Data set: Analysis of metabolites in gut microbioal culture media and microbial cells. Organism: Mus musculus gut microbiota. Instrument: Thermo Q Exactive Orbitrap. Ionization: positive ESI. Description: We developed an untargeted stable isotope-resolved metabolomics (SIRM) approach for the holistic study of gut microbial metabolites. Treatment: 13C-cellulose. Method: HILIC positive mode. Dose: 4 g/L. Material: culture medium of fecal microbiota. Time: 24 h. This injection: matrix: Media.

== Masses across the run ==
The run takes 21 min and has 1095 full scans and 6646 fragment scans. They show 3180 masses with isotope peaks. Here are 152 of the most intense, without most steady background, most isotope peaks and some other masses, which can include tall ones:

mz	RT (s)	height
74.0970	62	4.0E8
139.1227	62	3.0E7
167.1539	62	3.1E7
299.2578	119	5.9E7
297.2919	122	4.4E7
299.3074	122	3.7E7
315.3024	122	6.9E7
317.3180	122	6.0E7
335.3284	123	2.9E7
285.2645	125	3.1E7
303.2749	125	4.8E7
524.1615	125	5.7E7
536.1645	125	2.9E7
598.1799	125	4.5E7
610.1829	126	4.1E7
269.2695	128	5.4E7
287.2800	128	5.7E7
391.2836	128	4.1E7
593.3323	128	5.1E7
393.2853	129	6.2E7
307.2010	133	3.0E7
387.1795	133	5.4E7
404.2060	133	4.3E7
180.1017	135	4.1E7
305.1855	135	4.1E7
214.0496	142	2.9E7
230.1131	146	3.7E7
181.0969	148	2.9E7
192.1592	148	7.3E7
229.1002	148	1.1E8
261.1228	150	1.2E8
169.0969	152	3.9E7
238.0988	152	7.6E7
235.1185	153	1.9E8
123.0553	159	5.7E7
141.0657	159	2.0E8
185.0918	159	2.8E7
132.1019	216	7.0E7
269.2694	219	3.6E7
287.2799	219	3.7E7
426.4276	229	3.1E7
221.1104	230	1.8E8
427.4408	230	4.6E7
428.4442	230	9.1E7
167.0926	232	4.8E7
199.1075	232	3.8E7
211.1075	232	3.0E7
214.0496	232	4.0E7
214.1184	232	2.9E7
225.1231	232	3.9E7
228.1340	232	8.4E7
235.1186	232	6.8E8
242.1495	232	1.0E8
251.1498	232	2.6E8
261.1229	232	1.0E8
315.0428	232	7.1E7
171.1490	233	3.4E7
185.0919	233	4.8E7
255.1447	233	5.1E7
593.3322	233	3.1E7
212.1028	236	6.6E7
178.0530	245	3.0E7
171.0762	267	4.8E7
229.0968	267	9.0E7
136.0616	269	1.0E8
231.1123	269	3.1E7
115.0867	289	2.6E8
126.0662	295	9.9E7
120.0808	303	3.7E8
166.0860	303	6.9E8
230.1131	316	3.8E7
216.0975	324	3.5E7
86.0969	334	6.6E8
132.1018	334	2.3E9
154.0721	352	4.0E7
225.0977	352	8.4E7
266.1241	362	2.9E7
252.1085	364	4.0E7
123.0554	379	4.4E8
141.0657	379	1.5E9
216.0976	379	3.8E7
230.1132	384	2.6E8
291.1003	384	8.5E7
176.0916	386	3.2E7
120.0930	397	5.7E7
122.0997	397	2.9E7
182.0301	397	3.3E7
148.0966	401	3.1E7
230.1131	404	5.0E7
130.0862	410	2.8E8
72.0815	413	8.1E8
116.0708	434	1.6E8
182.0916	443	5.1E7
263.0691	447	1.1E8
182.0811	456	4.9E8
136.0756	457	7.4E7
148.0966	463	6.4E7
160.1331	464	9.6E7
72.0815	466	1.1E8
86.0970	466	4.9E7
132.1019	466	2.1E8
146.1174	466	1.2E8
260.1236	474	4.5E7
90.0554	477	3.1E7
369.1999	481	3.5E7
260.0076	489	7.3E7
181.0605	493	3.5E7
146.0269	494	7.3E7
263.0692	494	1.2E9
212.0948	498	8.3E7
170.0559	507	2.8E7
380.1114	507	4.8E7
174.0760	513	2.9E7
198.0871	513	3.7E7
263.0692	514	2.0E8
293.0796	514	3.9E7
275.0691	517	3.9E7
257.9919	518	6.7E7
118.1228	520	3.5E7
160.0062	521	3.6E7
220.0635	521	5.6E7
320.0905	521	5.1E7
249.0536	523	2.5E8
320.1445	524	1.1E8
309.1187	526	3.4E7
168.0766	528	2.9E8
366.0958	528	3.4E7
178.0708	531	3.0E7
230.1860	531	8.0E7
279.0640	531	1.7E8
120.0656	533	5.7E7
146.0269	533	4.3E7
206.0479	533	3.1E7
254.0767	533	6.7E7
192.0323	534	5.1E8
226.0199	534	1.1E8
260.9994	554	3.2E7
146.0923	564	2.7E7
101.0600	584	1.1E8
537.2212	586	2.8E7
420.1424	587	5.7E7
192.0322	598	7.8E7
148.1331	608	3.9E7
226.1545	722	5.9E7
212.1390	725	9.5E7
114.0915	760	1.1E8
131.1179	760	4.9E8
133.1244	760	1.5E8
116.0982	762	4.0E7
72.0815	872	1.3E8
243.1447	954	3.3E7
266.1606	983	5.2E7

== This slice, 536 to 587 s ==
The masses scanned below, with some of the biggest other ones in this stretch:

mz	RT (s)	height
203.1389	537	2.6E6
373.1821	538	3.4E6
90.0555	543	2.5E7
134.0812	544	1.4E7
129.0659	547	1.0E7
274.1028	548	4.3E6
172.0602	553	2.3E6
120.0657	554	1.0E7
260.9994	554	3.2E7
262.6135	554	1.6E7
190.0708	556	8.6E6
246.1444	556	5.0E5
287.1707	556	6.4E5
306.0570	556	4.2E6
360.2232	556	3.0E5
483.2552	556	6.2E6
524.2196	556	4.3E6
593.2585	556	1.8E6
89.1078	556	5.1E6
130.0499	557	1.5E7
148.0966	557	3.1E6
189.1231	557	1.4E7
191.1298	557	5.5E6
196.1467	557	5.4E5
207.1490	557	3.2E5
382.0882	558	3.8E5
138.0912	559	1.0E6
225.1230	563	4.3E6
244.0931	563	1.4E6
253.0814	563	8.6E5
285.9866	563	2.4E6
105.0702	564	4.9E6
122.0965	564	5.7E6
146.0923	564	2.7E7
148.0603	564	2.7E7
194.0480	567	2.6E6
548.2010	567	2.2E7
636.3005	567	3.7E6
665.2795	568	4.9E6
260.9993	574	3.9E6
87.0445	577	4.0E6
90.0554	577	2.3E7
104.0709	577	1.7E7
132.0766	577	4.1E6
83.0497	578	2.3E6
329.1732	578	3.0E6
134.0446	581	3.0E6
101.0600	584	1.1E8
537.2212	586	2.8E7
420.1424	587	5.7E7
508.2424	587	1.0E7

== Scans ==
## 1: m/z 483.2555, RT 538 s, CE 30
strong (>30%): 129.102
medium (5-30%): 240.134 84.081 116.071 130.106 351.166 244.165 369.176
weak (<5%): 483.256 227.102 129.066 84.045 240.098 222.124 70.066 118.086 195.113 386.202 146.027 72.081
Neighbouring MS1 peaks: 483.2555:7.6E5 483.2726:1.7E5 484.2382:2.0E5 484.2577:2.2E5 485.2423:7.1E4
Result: C21H35N6O7+; most likely C21H34N6O7 as [M+H]+. No structure assigned. Estimated probability 0.95.
Chance of each structure for C21H34N6O7 [M+H]+: NCCCCC(NC(=O)C(CCC(N)=O)NC(=O)C1CCC(=O)N1)C(=O)N1CCCC1C(=O)O (in silico) 20%; none of these 80%
Fragment ions: 84.081 C5H10N+; 116.071 C5H10NO2+; 129.102 C6H13N2O+; 227.102 C10H15N2O4+; 240.134 C11H18N3O3+; 244.165 C11H22N3O3+; 351.166 C16H23N4O5+; 369.176 C16H25N4O6+; 483.256 C21H35N6O7+ precursor

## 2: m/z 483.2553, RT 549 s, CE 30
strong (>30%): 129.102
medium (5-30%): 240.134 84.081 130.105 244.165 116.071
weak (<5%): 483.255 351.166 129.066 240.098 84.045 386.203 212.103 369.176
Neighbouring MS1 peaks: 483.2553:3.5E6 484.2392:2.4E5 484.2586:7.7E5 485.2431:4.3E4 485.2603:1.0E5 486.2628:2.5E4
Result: C21H35N6O7+; most likely C21H34N6O7 as [M+H]+. No structure assigned. Estimated probability 0.97.
Chance of each structure for C21H34N6O7 [M+H]+: NCCCCC(NC(=O)C(CCC(N)=O)NC(=O)C1CCC(=O)N1)C(=O)N1CCCC1C(=O)O (in silico) 20%; none of these 80%
Fragment ions: 84.081 C5H10N+; 116.071 C5H10NO2+; 129.102 C6H13N2O+; 240.134 C11H18N3O3+; 244.165 C11H22N3O3+; 483.255 C21H35N6O7+ precursor

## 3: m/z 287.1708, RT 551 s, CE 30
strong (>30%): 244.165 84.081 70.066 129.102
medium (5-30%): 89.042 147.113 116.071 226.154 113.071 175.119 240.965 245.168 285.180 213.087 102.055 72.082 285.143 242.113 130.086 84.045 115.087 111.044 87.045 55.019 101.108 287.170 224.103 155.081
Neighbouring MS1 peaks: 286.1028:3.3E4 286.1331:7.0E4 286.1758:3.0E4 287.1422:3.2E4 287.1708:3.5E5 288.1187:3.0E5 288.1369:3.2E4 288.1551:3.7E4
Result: C12H23N4O4+; most likely C12H22N4O4 as [M+H]+. No structure assigned. Estimated probability 0.99. Class: Carboxylic acids and derivatives.
Chance of each structure for C12H22N4O4 [M+H]+: NCCCCC(NC(=O)C1CCCN1C(N)=O)C(=O)O (in silico) 16%; none of these 84%
Fragment ions: 55.019 C3H3O+; 70.066 C4H8N+; 72.082 C4H10N+; 84.045 C4H6NO+; 84.081 C5H10N+; 87.045 C4H7O2+; 101.108 C5H13N2+; 102.055 C4H8NO2+; 111.044 C6H7O2+; 113.071 C5H9N2O+; 115.087 C5H11N2O+; 116.071 C5H10NO2+; 129.102 C6H13N2O+; 130.086 C6H12NO2+; 147.113 C6H15N2O2+; 155.081 C7H11N2O2+; 175.119 C6H15N4O2+; 213.087 C9H13N2O4+ loss of C3H10N2; 224.103 C10H14N3O3+; 226.154 C11H20N3O2+ loss of CH3NO2; 242.113 C10H16N3O4+ loss of C2H7N; 244.165 C11H22N3O3+ loss of HNCO; 287.170 C12H23N4O4+ precursor

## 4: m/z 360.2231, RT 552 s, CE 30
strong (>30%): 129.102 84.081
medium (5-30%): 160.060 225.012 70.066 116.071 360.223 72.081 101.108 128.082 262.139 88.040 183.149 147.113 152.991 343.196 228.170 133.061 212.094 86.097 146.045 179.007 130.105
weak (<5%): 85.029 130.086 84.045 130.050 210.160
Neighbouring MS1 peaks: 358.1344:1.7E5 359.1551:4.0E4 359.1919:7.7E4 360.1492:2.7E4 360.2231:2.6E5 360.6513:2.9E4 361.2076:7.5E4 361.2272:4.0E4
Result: [M+H]+ of C15H29N5O5; a weak lead is Lys-Val-Asn, CC(C)C(NC(=O)C(N)CCCCN)C(=O)NC(CC(N)=O)C(=O)O or something close to it. Estimated probability 0.50.
Chance of each structure for C15H29N5O5 [M+H]+: Lys-Val-Asn, CC(C)C(NC(=O)C(N)CCCCN)C(=O)NC(CC(N)=O)C(=O)O 18%; none of these 82%
Fragment ions: 70.066 C4H8N+; 72.081 C4H10N+; 84.045 C4H6NO+; 84.081 C5H10N+; 85.029 C4H5O2+; 86.097 C5H12N+; 88.040 C3H6NO2+; 101.108 C5H13N2+; 116.071 C5H10NO2+; 128.082 C5H10N3O+; 129.102 C6H13N2O+; 130.086 C6H12NO2+; 133.061 C4H9N2O3+; 146.045 C5H8NO4+; 147.113 C6H15N2O2+; 160.060 C6H10NO4+; 183.149 C10H19N2O+; 228.170 C11H22N3O2+; 262.139 C10H20N3O5+ loss of C5H10N2; 343.196 C15H27N4O5+ loss of NH3; 360.223 C15H30N5O5+ precursor

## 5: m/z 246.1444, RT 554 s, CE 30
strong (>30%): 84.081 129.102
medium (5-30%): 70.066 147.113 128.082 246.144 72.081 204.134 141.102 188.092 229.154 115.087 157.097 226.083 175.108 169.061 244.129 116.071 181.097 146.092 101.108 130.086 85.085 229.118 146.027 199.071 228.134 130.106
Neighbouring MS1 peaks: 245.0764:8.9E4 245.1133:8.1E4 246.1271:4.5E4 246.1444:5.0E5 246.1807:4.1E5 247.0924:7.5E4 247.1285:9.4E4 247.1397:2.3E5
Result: C10H20N3O4+; most likely C10H19N3O4 as [M+H]+. No structure assigned. Estimated probability 0.99. Class: Carboxylic acids and derivatives.
Fragment ions: 70.066 C4H8N+; 72.081 C4H10N+; 84.081 C5H10N+; 101.108 C5H13N2+; 115.087 C5H11N2O+; 116.071 C5H10NO2+; 128.082 C5H10N3O+; 129.102 C6H13N2O+; 130.086 C6H12NO2+; 141.102 C7H13N2O+; 146.092 C5H12N3O2+; 147.113 C6H15N2O2+ loss of C4H5NO2; 157.097 C7H13N2O2+ loss of C3H7NO2; 169.061 C7H9N2O3+; 175.108 C7H15N2O3+ loss of C3H5NO; 181.097 C9H13N2O2+; 188.092 C8H14NO4+ loss of C2H6N2; 204.134 C8H18N3O3+ loss of C2H2O; 228.134 C10H18N3O3+ loss of H2O; 229.118 C10H17N2O4+ loss of NH3; 246.144 C10H20N3O4+ precursor

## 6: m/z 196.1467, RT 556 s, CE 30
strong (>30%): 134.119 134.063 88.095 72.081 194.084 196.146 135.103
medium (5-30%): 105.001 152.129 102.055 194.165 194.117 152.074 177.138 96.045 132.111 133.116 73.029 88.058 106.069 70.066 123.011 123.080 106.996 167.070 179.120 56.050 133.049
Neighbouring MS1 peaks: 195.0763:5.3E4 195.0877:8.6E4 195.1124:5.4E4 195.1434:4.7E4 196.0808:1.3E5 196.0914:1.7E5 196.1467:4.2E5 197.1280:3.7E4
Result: Low-mass fragments fit 96.045 C5H6NO+, 72.081 C4H10N+, 70.066 C4H8N+, 56.050 C3H6N+. No formula scored well. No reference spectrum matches.

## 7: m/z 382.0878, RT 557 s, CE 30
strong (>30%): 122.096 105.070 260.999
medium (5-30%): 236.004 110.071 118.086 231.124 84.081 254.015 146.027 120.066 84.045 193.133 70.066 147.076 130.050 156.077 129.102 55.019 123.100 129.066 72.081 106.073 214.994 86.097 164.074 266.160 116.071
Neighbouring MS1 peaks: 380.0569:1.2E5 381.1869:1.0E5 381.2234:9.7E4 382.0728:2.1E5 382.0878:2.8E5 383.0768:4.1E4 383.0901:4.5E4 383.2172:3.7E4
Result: Low-mass fragments fit 156.077 C6H10N3O2+, 147.076 C5H11N2O3+, 130.050 C5H8NO3+, 129.066 C5H9N2O2+, 122.096 C8H12N+, 120.066 C4H10NO3+, 118.086 C5H12NO2+, 116.071 C5H10NO2+, 105.070 C8H9+, 86.097 C5H12N+, 84.081 C5H10N+, 84.045 C4H6NO+, 72.081 C4H10N+, 70.066 C4H8N+, 55.019 C3H3O+. Tentative formulas, best first: C16H20N3O4S2+, score 0.15. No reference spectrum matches.

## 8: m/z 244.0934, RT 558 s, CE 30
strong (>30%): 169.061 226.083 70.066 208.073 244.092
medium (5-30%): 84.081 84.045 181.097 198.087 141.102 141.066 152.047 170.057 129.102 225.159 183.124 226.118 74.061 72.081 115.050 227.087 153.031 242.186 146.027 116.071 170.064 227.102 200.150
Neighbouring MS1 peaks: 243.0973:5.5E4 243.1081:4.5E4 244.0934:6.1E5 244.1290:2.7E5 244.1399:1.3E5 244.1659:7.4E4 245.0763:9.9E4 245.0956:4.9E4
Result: Composition C9H14N3O5+; not identified further. Estimated probability 0.99.
Fragment ions: 70.066 C4H8N+; 72.081 C4H10N+; 74.061 C3H8NO+; 84.045 C4H6NO+; 84.081 C5H10N+; 115.050 C4H7N2O2+; 116.071 C5H10NO2+; 129.102 C6H13N2O+; 141.066 C6H9N2O2+; 141.102 C7H13N2O+; 152.047 C8H8O3+•; 169.061 C7H9N2O3+ loss of C2H5NO2; 198.087 C8H12N3O3+ loss of CH2O2; 208.073 C9H10N3O3+ loss of 2 H2O; 226.083 C9H12N3O4+ loss of H2O; 244.092 C9H14N3O5+ precursor

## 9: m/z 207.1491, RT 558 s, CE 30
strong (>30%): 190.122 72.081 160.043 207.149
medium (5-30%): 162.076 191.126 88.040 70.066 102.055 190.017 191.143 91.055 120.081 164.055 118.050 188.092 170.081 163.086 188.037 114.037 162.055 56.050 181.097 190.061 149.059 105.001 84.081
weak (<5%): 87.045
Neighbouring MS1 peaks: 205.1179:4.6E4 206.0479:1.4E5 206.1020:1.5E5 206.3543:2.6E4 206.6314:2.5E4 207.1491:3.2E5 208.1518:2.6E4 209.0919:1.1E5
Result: C12H19N2O+; most likely C12H18N2O as [M+H]+. No structure assigned. Estimated probability 0.97.
Chance of each structure for C12H18N2O [M+H]+: N-(4-aminobutyl)-2-phenylacetamide, NCCCCNC(=O)Cc1ccccc1 (in silico) 16%; none of these 84%
Fragment ions: 56.050 C3H6N+; 70.066 C4H8N+; 72.081 C4H10N+; 84.081 C5H10N+; 91.055 C7H7+; 120.081 C8H10N+ loss of C4H9NO; 163.086 C9H11N2O+ loss of C3H8; 190.122 C12H16NO+ loss of NH3; 207.149 C12H19N2O+ precursor

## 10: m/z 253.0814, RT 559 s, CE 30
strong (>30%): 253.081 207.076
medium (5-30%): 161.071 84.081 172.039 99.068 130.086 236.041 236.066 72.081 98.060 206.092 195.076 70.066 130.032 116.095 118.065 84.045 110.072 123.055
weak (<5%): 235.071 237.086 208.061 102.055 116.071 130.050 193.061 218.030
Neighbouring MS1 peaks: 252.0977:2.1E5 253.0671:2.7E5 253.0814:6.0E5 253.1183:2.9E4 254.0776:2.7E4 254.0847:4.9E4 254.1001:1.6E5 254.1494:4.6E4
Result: Formula only (level 4): C11H12N2O5, [M+H]+.
Fragment ions: 70.066 C4H8N+; 84.045 C4H6NO+; 84.081 C5H10N+; 98.060 C5H8NO+; 102.055 C4H8NO2+; 116.071 C5H10NO2+; 118.065 C8H8N+; 123.055 C6H7N2O+; 130.050 C5H8NO3+; 161.071 C9H9N2O+ loss of C2H4O4; 172.039 C10H6NO2+; 193.061 C9H9N2O3+ loss of C2H4O2; 195.076 C9H11N2O3+ loss of C2H2O2; 207.076 C10H11N2O3+ loss of CH2O2; 208.061 C10H10NO4+ loss of CH3NO; 235.071 C11H11N2O4+ loss of H2O; 253.081 C11H13N2O5+ precursor

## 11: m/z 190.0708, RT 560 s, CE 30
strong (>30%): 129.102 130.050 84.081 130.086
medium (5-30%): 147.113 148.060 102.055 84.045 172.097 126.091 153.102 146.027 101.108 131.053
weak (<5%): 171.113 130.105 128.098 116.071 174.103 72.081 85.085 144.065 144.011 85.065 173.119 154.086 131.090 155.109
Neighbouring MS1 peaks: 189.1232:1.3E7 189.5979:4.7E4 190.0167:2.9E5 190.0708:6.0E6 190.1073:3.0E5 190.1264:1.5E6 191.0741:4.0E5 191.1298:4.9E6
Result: C7H12NO5+; most likely C7H11NO5 as [M+H]+. No structure assigned. Estimated probability 0.98.
Chance of each structure for C7H11NO5 [M+H]+: N-acetyl-dl-glutamic acid, CC(=O)NC(CCC(=O)O)C(=O)O 48%; none of these 52%
Fragment ions: 84.045 C4H6NO+; 84.081 C5H10N+; 102.055 C4H8NO2+ loss of C3H4O3; 130.050 C5H8NO3+ loss of C2H4O2; 148.060 C5H10NO4+ loss of C2H2O

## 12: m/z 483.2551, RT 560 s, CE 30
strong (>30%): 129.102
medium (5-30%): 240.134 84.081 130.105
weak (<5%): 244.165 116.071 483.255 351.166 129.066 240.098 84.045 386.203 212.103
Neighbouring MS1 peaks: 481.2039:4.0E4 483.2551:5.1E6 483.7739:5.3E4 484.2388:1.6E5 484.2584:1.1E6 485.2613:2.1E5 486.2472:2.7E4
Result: C21H35N6O7+; most likely C21H34N6O7 as [M+H]+. No structure assigned. Estimated probability 0.97.
Chance of each structure for C21H34N6O7 [M+H]+: NCCCCC(NC(=O)C(CCC(N)=O)NC(=O)C1CCC(=O)N1)C(=O)N1CCCC1C(=O)O (in silico) 20%; none of these 80%
Fragment ions: 84.081 C5H10N+; 116.071 C5H10NO2+; 129.102 C6H13N2O+; 240.134 C11H18N3O3+; 244.165 C11H22N3O3+; 483.255 C21H35N6O7+ precursor

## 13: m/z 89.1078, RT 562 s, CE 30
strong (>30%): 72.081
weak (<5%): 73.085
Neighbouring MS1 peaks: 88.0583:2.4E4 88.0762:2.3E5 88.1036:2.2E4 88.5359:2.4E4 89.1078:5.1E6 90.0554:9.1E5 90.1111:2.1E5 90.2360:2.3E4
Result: C4H13N2+; most likely C4H12N2 as [M+H]+. No structure assigned. Estimated probability 0.88. Class: Organonitrogen compounds.
Chance of each structure for C4H12N2 [M+H]+: Putrescine, NCCCCN 45%; none of these 55%
Fragment ions: 72.081 C4H10N+ loss of NH3

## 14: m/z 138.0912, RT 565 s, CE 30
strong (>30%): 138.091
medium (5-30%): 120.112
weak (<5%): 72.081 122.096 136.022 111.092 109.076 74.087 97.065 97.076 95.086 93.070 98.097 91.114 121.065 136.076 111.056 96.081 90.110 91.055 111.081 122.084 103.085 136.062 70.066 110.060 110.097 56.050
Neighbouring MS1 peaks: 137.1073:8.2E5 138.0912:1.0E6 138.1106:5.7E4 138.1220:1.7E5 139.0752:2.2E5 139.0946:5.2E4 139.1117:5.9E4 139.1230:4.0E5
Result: C8H12NO+; most likely C8H11NO as [M+H]+. No structure assigned.

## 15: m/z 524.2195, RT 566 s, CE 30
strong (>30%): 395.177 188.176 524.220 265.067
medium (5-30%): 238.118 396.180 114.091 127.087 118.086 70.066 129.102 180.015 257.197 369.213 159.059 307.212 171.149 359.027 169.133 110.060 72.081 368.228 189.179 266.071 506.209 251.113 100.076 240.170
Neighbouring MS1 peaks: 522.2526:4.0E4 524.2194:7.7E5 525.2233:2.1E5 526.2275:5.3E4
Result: Mass differences fit C5H7NO3 to 395.177. Low-mass fragments fit 118.086 C5H12NO2+, 100.076 C5H10NO+, 72.081 C4H10N+, 70.066 C4H8N+. Possible markers: 70.066 (proline immonium). No formula scored well. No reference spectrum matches.

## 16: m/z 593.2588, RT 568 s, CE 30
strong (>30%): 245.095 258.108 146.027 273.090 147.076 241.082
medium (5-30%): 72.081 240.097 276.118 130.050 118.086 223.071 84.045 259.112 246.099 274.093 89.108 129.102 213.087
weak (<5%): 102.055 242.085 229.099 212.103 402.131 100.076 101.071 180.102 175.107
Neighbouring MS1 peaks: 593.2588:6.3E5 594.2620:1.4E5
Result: Low-mass fragments fit 147.076 C5H11N2O3+, 130.050 C5H8NO3+, 118.086 C5H12NO2+, 89.108 C4H13N2+, 84.045 C4H6NO+, 72.081 C4H10N+. No formula scored well. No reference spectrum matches.

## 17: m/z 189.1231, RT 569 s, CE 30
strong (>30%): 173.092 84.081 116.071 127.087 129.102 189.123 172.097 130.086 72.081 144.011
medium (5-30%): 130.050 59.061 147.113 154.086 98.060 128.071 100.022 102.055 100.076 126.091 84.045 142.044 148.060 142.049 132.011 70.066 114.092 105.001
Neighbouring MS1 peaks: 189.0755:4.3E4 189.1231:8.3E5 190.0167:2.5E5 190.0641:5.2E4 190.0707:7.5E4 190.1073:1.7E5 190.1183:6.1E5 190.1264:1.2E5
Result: [M+H]+ of C8H16N2O3; a weak lead is N-alpha-acetyllysine, CC(=O)NC(CCCCN)C(=O)O or something close to it. Estimated probability 0.51.
Chance of each structure for C8H16N2O3 [M+H]+: N-alpha-acetyllysine, CC(=O)NC(CCCCN)C(=O)O 25%; none of these 75%
Fragment ions: 59.061 C2H7N2+; 70.066 C4H8N+; 72.081 C4H10N+; 84.045 C4H6NO+; 84.081 C5H10N+; 98.060 C5H8NO+ loss of C3H9NO2; 100.076 C5H10NO+ loss of C3H7NO2; 102.055 C4H8NO2+ loss of C4H9NO; 114.092 C6H12NO+ loss of C2H5NO2; 116.071 C5H10NO2+ loss of C3H7NO; 126.091 C7H12NO+ loss of CH5NO2; 127.087 C6H11N2O+ loss of C2H6O2; 128.071 C6H10NO2+ loss of C2H7NO; 129.102 C6H13N2O+ loss of C2H4O2; 130.050 C5H8NO3+ loss of C3H9N; 130.086 C6H12NO2+ loss of C2H5NO; 147.113 C6H15N2O2+ loss of C2H2O; 154.086 C8H12NO2+ loss of H2O + NH3; 172.097 C8H14NO3+ loss of NH3; 173.092 C7H13N2O3+ loss of CH4; 189.123 C8H17N2O3+ precursor

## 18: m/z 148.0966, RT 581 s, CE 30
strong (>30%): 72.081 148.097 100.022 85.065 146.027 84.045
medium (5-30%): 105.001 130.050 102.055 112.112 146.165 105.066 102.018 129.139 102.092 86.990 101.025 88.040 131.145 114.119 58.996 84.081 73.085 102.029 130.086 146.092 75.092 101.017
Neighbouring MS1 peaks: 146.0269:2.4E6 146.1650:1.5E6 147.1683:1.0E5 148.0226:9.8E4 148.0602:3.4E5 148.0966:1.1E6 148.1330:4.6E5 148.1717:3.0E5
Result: Composition C6H14NO3+; not identified further. The spectrum may be mixed.

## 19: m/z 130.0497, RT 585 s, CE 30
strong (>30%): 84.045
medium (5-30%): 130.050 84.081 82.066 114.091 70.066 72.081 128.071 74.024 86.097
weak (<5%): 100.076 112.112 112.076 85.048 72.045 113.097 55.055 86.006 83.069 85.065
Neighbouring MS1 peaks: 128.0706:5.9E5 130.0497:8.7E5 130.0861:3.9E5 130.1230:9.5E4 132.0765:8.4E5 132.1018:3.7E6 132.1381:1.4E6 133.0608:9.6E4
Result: This mass peaks at the same time as that of scan 17, which has this ion among its fragments, so it may be a piece formed before the scan. Without that clue: C5H8NO3+; most likely C5H7NO3 as [M+H]+. No structure assigned. Estimated probability 0.74.
Chance of each structure: Pyroglutamic acid, O=C1CCC(C(=O)O)N1 as [M+H]+ 16%; 4-hydroxy-2,3-dihydro-1H-pyrrole-2-carboxylic acid, O=C(O)C1CC(O)=CN1 as [M+H]+ 8%; 3,4-dihydro-2H-1,4-oxazine-3-carboxylic acid, O=C(O)C1COC=CN1 as [M+H]+ 5%; glutamic acid, NC(CCC(=O)O)C(=O)O as [M+H-H2O]+ 5%; none of these 66%
Fragment ions: 74.024 C2H4NO2+ loss of C3H4O; 84.045 C4H6NO+ loss of CH2O2; 130.050 C5H8NO3+ precursor

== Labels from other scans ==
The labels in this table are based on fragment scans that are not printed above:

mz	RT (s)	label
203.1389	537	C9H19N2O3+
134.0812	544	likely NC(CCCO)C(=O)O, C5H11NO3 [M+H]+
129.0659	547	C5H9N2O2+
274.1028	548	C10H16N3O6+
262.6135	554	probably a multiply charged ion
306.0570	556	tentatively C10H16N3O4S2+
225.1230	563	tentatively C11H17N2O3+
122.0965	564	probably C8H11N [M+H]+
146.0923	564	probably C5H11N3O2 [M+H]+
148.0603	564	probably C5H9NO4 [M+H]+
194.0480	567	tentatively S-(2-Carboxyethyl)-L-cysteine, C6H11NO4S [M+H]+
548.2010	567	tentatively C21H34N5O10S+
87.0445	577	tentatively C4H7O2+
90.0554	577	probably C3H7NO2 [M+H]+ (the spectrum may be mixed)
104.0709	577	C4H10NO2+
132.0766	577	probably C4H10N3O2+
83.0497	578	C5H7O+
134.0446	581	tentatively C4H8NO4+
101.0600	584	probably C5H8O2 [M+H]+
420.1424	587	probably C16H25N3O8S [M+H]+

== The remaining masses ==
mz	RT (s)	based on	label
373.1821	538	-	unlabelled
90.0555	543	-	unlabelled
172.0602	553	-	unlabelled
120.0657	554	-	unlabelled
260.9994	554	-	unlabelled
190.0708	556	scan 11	probably C7H11NO5 [M+H]+
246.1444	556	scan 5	probably C10H19N3O4 [M+H]+
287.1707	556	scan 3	probably C12H22N4O4 [M+H]+
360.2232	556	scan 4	tentatively Lys-Val-Asn or an isomer, C15H29N5O5 [M+H]+
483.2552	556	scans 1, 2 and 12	probably C21H34N6O7 [M+H]+
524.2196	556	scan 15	unlabelled
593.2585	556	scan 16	unlabelled
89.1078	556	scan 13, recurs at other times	probably C4H12N2 [M+H]+ (perhaps background, or a peak's tail)
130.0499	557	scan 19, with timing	C5H8NO3+, probably an in-source fragment of the molecule that gives 189.1231 (tentatively N-alpha-acetyllysine or an isomer)
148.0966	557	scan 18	probably C6H14NO3+ (the spectrum may be mixed)
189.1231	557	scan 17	tentatively N-alpha-acetyllysine or an isomer, C8H16N2O3 [M+H]+
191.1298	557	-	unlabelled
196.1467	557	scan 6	unlabelled
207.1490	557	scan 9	probably C12H18N2O [M+H]+
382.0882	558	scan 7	unlabelled
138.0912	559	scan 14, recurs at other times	probably C8H11NO [M+H]+ (perhaps background, or a peak's tail)
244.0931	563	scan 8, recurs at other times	C9H14N3O5+ (perhaps background, or a peak's tail)
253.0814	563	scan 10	probably C11H12N2O5 [M+H]+
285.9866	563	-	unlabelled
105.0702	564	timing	probably [M+H-NH3]+ of the molecule that gives 122.0965 (C8H11N)
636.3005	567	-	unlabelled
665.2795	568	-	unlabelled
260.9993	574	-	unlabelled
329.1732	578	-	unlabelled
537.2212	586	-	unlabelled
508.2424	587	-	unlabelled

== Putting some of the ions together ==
- At 557 s, 2 masses probably come from one molecule, tentatively N-alpha-acetyllysine or an isomer (C8H16N2O3): 189.1231 [M+H]+ and 130.0499 fragment.
- At 564 s, 2 masses probably come from one molecule, C8H11N: 122.0965 [M+H]+ and 105.0702 [M+H-NH3]+.